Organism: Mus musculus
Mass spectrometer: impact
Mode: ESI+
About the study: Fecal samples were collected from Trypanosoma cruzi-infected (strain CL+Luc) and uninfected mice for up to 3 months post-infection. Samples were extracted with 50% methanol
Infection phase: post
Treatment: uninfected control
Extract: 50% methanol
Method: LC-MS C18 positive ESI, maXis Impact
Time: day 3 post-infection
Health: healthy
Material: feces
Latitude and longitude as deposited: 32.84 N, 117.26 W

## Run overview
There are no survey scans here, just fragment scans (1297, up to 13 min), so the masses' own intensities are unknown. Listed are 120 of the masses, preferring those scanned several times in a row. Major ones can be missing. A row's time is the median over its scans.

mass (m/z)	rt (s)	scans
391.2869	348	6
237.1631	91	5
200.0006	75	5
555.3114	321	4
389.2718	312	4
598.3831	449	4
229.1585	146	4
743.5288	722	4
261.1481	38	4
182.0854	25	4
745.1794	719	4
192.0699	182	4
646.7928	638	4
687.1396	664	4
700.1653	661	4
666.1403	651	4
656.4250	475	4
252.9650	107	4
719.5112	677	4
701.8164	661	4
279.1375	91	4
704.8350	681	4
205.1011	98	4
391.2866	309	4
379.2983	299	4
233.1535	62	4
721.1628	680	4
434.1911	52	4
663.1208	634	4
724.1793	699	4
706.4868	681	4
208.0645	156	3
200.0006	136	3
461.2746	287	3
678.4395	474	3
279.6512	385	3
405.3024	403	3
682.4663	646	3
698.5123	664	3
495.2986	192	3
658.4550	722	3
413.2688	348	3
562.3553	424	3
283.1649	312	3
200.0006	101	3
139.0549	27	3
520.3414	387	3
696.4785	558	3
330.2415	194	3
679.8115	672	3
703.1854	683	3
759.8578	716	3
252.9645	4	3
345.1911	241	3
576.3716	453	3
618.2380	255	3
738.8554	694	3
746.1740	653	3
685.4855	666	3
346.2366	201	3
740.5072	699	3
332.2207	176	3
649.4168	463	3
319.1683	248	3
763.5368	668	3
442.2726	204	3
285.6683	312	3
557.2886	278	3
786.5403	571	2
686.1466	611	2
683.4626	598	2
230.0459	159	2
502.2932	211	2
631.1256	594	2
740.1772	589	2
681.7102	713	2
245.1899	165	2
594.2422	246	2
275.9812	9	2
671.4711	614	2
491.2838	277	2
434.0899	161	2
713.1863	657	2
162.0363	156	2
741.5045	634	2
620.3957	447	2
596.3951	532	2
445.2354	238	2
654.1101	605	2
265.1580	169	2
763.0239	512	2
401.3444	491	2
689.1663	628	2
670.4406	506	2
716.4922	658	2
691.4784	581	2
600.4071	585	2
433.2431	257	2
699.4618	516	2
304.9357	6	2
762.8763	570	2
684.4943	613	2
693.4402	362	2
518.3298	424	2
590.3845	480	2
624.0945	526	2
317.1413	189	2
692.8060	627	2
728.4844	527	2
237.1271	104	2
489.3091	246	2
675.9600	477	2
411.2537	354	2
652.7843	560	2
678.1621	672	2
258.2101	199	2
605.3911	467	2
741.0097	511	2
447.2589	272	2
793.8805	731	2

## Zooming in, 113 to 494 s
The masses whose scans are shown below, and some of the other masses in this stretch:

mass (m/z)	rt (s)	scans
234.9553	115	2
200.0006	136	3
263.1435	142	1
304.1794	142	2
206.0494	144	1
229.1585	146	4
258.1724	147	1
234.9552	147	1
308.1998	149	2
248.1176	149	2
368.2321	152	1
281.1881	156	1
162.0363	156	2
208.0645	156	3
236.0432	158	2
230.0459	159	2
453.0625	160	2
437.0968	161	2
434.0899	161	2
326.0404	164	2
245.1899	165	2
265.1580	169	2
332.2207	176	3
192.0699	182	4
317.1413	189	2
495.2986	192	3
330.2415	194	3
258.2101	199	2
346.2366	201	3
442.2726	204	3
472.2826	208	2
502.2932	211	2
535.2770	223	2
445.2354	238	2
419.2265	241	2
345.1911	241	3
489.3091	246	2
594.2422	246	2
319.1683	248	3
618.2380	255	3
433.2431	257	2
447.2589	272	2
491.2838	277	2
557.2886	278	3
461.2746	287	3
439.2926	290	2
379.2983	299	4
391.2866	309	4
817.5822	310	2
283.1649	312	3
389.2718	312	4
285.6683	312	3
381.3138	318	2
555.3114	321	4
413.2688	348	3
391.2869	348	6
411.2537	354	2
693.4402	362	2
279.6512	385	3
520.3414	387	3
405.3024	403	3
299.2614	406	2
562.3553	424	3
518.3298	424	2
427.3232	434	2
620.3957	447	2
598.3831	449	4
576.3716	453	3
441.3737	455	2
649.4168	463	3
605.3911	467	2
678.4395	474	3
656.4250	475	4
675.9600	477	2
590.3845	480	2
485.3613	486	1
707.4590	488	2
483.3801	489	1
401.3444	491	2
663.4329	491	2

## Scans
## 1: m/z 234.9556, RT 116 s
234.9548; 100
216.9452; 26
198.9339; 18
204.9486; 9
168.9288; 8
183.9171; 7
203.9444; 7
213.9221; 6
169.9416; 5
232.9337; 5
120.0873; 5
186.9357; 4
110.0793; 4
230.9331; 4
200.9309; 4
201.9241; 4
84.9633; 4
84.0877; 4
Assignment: Reads as inorganic or metal-containing ion. (p = 0.80)

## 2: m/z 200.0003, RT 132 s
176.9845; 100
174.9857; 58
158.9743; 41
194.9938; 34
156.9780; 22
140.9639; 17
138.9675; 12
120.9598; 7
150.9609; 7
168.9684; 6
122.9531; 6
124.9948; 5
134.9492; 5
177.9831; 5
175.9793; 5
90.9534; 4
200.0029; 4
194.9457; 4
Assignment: Reads as inorganic or metal-containing ion. (p = 0.80)

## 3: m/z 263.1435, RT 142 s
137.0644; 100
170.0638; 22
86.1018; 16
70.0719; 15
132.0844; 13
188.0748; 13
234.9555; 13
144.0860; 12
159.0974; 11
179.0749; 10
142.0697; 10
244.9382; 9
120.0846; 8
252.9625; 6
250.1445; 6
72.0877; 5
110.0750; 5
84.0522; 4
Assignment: Tentative formulas, best first: C11H23N2O3S+, score 0.44. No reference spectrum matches.

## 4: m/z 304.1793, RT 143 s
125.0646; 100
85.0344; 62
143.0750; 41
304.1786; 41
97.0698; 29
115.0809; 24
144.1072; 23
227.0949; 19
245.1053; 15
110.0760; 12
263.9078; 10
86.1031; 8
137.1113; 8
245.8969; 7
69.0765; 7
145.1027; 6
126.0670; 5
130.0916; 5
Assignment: Composition C14H26NO6+; not identified further. Much of the strong signal is not assigned to this ion.

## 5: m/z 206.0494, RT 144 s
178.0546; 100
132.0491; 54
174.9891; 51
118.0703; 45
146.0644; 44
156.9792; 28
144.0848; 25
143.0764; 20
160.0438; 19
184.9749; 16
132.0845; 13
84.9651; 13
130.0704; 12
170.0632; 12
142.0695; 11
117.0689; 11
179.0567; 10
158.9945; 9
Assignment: Mass differences fit CO to 178.0546, CH2O2 to 160.0438, C2H2O3 to 132.0491. No formula scored well. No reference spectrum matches.

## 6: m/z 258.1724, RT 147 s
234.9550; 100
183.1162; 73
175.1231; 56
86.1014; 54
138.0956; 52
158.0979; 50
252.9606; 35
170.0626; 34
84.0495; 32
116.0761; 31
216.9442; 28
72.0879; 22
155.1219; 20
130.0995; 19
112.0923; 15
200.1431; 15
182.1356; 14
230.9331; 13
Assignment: No formula scored well. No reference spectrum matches.

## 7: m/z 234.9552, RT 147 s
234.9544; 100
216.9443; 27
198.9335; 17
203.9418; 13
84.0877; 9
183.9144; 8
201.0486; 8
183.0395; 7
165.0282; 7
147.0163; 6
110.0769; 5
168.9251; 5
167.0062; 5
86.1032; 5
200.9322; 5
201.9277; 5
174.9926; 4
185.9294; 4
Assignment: Reads as inorganic or metal-containing ion. A better scan would help confirm this. (p = 0.76)

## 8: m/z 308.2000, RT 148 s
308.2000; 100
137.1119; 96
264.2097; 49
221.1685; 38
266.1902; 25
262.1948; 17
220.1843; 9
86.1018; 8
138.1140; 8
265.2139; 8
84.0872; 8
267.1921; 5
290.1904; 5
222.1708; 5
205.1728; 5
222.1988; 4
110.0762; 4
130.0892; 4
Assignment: Ion formula probably C16H26N3O3+. A better scan would help confirm this.

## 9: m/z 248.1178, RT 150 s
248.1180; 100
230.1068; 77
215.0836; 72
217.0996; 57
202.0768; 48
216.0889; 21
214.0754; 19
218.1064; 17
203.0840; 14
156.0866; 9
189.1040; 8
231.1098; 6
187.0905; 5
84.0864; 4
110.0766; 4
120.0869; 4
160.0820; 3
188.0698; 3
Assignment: Mass differences fit H2O to 230.1068, CH2O to 218.1064, C2H6O to 202.0768. No formula scored well. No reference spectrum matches.

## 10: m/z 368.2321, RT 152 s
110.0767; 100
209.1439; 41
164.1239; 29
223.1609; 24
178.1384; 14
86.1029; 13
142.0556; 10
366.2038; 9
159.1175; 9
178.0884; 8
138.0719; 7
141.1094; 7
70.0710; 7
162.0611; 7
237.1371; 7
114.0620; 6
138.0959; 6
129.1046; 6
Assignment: Composition C17H30N5O4+; not identified further. Much of the strong signal is not assigned to this ion.

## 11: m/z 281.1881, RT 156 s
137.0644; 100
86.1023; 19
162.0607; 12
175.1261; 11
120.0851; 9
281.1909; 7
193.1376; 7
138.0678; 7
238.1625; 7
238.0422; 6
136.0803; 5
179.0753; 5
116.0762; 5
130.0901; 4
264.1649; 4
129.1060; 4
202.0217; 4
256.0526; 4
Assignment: Tentative formulas, best first: C12H29N2O3S+, score 0.16. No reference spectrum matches.

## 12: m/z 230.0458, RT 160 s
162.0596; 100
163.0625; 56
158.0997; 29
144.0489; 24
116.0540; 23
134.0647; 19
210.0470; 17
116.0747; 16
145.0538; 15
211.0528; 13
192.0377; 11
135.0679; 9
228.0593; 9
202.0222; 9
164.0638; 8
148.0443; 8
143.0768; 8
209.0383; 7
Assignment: Ion C7H13NNaO4S+, likely [M+Na]+ of C7H13NO4S; structure open. (p = 0.78). Likely class: Carboxylic acids and derivatives. Another ion of the same compound would help confirm this.
Peak formulas, by exact mass:
m/z 162.0596 C6H12NO2S+ (loss of CHNaO2)
m/z 148.0443 C5H10NO2S+ (loss of C2H3NaO2)
m/z 144.0489 C6H10NOS+ (loss of CH3NaO3)
m/z 134.0647 C5H12NOS+ (loss of C2HNaO3)
m/z 116.0540 C5H10NS+

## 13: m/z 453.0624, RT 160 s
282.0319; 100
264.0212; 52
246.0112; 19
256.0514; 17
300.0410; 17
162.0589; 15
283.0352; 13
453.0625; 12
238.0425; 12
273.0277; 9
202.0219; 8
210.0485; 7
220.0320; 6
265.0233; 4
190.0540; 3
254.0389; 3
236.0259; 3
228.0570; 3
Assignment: Tentative formulas, best first: C18H17N2O10S+, score 0.22. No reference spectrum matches.

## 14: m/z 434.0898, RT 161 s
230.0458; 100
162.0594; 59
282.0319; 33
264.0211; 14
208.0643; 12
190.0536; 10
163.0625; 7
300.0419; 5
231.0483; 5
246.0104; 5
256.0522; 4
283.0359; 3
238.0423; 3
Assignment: Tentative formulas, best first: C15H20N3O10S+, score 0.20. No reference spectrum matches.

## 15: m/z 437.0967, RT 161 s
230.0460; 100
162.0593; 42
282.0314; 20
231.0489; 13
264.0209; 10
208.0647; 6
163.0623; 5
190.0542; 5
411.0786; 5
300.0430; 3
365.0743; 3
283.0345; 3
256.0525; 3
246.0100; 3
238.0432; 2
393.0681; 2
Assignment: Ion formula probably C20H18N2NaO8+. (p = 0.87).
Peak formulas, by exact mass:
m/z 411.0786 C18H16N2NaO8+ (loss of C2H2)

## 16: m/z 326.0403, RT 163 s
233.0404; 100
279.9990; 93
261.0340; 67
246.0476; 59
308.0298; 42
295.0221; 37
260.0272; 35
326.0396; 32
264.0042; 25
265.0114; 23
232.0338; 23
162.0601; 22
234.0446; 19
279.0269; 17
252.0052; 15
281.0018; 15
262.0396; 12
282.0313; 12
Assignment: [M+H]+ of C11H11N5O3S2, probably Urothion, CSc1c(C(O)CO)sc2nc3nc(N)[nH]c(=O)c3nc12. (p = 0.80).
Candidates for C11H11N5O3S2 [M+H]+, with the chance of each:
Urothion, CSc1c(C(O)CO)sc2nc3nc(N)[nH]c(=O)c3nc12 0.80
something else 0.20
Peak formulas, by exact mass:
m/z 326.0396 C11H12N5O3S2+ (precursor)
m/z 308.0298 C11H10N5O2S2+ (loss of H2O)

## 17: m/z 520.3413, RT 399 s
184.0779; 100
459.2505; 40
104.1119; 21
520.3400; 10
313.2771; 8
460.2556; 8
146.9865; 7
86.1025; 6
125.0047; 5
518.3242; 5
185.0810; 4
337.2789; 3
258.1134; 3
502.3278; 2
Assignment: Tentatively the lipid LPC 18:2 (C26H50NO7P, [M+H]+). (p = 0.54).
Peak formulas, by exact mass:
m/z 520.3400 C26H51NO7P+ (precursor)
m/z 313.2771 C19H37O3+
m/z 184.0779 C12H10NO+
m/z 146.9865 C4H4O4P+

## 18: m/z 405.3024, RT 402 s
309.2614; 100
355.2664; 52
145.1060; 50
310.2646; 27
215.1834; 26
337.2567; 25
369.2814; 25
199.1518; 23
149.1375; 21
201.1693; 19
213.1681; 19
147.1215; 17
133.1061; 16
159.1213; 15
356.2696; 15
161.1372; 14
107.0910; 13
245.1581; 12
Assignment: Composition C25H41O4+; not identified further. A better scan would help confirm this. Much of the strong signal is not assigned to this ion.

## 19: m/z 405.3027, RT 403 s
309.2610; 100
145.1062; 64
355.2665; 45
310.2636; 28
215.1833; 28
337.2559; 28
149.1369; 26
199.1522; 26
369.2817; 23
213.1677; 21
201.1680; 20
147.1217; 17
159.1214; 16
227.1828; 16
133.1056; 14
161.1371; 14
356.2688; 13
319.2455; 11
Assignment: Composition C25H41O4+; not identified further. A better scan would help confirm this. Much of the strong signal is not assigned to this ion.

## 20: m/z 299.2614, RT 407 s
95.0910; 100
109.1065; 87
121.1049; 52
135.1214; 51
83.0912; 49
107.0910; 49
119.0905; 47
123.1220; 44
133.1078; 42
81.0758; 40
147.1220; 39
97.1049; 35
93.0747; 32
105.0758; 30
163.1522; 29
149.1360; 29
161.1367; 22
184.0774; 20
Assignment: Ion formula probably C18H35O3+. A better scan would help confirm this. Much of the strong signal is not assigned to this ion.

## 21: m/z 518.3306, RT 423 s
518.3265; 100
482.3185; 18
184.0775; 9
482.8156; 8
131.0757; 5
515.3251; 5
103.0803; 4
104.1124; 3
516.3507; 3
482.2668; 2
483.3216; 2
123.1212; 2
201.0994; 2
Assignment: Ion formula probably C26H49NO7P+. A better scan would help confirm this.

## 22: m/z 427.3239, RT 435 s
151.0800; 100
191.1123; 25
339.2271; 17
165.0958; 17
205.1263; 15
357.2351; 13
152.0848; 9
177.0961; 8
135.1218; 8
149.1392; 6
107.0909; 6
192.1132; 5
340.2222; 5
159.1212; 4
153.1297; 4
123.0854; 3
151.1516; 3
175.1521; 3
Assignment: Ion formula probably C28H43O3+. Much of the strong signal is not assigned to this ion.

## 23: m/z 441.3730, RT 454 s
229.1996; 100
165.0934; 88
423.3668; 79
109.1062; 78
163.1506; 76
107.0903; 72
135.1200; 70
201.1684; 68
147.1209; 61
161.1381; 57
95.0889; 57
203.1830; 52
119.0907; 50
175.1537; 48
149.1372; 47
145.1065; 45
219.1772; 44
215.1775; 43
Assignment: Composition C30H49O2+; not identified further. Much of the strong signal is not assigned to this ion.

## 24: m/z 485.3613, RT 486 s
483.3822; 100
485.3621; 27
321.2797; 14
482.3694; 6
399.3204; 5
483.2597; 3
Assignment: Composition C29H50NaO4+; not identified further. Another ion of the same compound would help confirm this. Much of the strong signal is not assigned to this ion.

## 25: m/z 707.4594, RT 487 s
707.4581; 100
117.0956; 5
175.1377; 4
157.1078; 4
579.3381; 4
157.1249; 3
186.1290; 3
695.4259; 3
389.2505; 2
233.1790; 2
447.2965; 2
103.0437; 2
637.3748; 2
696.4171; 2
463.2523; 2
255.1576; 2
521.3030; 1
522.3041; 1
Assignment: Ion formula probably C34H68NaO13+. A better scan would help confirm this.

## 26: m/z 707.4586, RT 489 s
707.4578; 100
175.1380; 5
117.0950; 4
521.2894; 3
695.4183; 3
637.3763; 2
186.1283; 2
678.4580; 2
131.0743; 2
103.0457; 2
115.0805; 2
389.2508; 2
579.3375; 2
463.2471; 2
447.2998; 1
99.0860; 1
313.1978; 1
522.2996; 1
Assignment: Ion formula probably C34H68NaO13+. A better scan would help confirm this.

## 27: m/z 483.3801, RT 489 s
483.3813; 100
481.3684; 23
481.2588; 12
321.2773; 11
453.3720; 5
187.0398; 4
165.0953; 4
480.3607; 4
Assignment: Ion formula probably C30H52NaO3+. A better scan would help confirm this.

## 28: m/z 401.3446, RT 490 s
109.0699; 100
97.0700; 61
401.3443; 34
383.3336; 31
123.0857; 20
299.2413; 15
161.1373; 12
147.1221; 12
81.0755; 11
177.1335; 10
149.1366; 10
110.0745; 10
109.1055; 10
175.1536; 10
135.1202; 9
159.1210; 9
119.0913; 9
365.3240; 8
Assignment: Ion C27H45O2+, likely [M+H]+ of C27H44O2; structure open. Much of the strong signal is not assigned to this ion.

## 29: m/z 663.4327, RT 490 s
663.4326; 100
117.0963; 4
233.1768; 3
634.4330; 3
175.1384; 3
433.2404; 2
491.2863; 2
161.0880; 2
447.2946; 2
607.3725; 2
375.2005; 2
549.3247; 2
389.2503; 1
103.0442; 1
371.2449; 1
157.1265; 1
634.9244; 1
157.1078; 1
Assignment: Mass differences fit C4H8 to 607.3725. No formula scored well. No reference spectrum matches.

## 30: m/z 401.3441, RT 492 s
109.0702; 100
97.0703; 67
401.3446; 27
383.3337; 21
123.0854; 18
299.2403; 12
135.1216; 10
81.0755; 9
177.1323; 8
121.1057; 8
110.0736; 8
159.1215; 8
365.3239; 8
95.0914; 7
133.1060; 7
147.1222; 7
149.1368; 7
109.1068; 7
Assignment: Ion C27H45O2+, likely [M+H]+ of C27H44O2; structure open. Much of the strong signal is not assigned to this ion.

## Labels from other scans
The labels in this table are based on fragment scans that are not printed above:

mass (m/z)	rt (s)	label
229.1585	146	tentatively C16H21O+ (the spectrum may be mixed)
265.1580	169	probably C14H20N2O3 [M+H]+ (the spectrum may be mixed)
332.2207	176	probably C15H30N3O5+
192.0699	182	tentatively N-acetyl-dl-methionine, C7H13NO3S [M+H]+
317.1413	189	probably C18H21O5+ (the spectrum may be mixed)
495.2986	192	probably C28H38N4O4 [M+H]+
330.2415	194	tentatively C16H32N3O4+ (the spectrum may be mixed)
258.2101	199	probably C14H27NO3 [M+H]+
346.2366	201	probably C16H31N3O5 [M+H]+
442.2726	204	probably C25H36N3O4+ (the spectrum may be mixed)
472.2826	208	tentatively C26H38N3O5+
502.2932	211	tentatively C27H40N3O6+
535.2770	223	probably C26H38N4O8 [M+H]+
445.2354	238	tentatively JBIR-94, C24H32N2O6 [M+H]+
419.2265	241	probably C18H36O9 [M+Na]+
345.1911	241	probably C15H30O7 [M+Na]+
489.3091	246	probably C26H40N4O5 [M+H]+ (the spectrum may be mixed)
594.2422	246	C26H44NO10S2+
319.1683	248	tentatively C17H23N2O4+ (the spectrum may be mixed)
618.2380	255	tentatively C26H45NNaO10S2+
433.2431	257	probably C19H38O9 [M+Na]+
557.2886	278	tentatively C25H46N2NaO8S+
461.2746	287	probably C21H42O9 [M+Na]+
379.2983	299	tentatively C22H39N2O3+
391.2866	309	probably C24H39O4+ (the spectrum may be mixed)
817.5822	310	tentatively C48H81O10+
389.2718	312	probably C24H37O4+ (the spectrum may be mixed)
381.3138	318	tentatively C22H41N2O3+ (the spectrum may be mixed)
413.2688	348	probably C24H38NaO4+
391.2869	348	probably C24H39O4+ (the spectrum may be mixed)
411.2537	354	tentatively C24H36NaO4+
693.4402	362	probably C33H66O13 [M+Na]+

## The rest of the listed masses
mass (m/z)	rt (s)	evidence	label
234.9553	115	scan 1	probably an inorganic or metal-containing ion
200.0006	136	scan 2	probably an inorganic or metal-containing ion
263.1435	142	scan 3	unknown
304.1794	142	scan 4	probably C14H26NO6+ (the spectrum may be mixed)
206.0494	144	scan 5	unknown
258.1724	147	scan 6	unknown
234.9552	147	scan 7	probably an inorganic or metal-containing ion
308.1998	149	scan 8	tentatively C16H26N3O3+
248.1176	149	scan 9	unknown
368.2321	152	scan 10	probably C17H30N5O4+ (the spectrum may be mixed)
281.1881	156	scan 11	unknown
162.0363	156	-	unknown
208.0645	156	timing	probably [M+H]+ of the molecule that gives 230.0459 (C7H13NO4S)
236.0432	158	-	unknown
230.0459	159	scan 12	probably C7H13NO4S [M+Na]+
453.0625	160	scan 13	unknown
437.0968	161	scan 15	tentatively C20H18N2NaO8+
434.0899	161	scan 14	unknown
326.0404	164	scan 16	likely Urothion, C11H11N5O3S2 [M+H]+
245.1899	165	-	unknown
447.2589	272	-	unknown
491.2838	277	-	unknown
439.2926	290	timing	probably [M+H]+ of the molecule that gives 461.2746 (C21H42O9)
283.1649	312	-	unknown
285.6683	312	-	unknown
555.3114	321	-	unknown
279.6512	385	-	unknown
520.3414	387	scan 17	tentatively LPC 18:2, C26H50NO7P [M+H]+
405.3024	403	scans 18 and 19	probably C25H41O4+ (the spectrum may be mixed)
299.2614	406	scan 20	tentatively C18H35O3+ (the spectrum may be mixed)
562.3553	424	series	probably an ethoxylated polymer, one of a series with steps of C2H4O
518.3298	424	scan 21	tentatively C26H49NO7P+, in a PEG-type series, so probably a contaminant
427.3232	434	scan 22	tentatively C28H43O3+ (the spectrum may be mixed)
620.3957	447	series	probably an ethoxylated polymer, one of a series with steps of C2H4O
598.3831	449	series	probably an ethoxylated polymer, one of a series with steps of C2H4O
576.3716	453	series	probably an ethoxylated polymer, one of a series with steps of C2H4O
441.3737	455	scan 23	probably C30H49O2+ (the spectrum may be mixed)
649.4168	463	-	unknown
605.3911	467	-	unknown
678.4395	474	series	probably an ethoxylated polymer, one of a series with steps of C2H4O
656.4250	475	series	probably an ethoxylated polymer, one of a series with steps of C2H4O
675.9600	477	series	probably an ethoxylated polymer, one of a series with steps of C2H4O
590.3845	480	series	probably an ethoxylated polymer, one of a series with steps of C2H4O
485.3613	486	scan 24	probably C29H50NaO4+ (the spectrum may be mixed)
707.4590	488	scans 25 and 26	tentatively C34H68NaO13+, in a PEG-type series, so probably a contaminant
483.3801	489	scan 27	tentatively C30H52NaO3+
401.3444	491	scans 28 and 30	probably C27H44O2 [M+H]+ (the spectrum may be mixed)
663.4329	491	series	probably an ethoxylated polymer, one of a series with steps of C2H4O

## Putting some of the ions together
- At 159 s, 2 masses probably come from one molecule, C7H13NO4S: 230.0459 [M+Na]+ and 208.0645 [M+H]+.
- At 287 s, 2 masses probably come from one molecule, C21H42O9: 461.2746 [M+Na]+ and 439.2926 [M+H]+.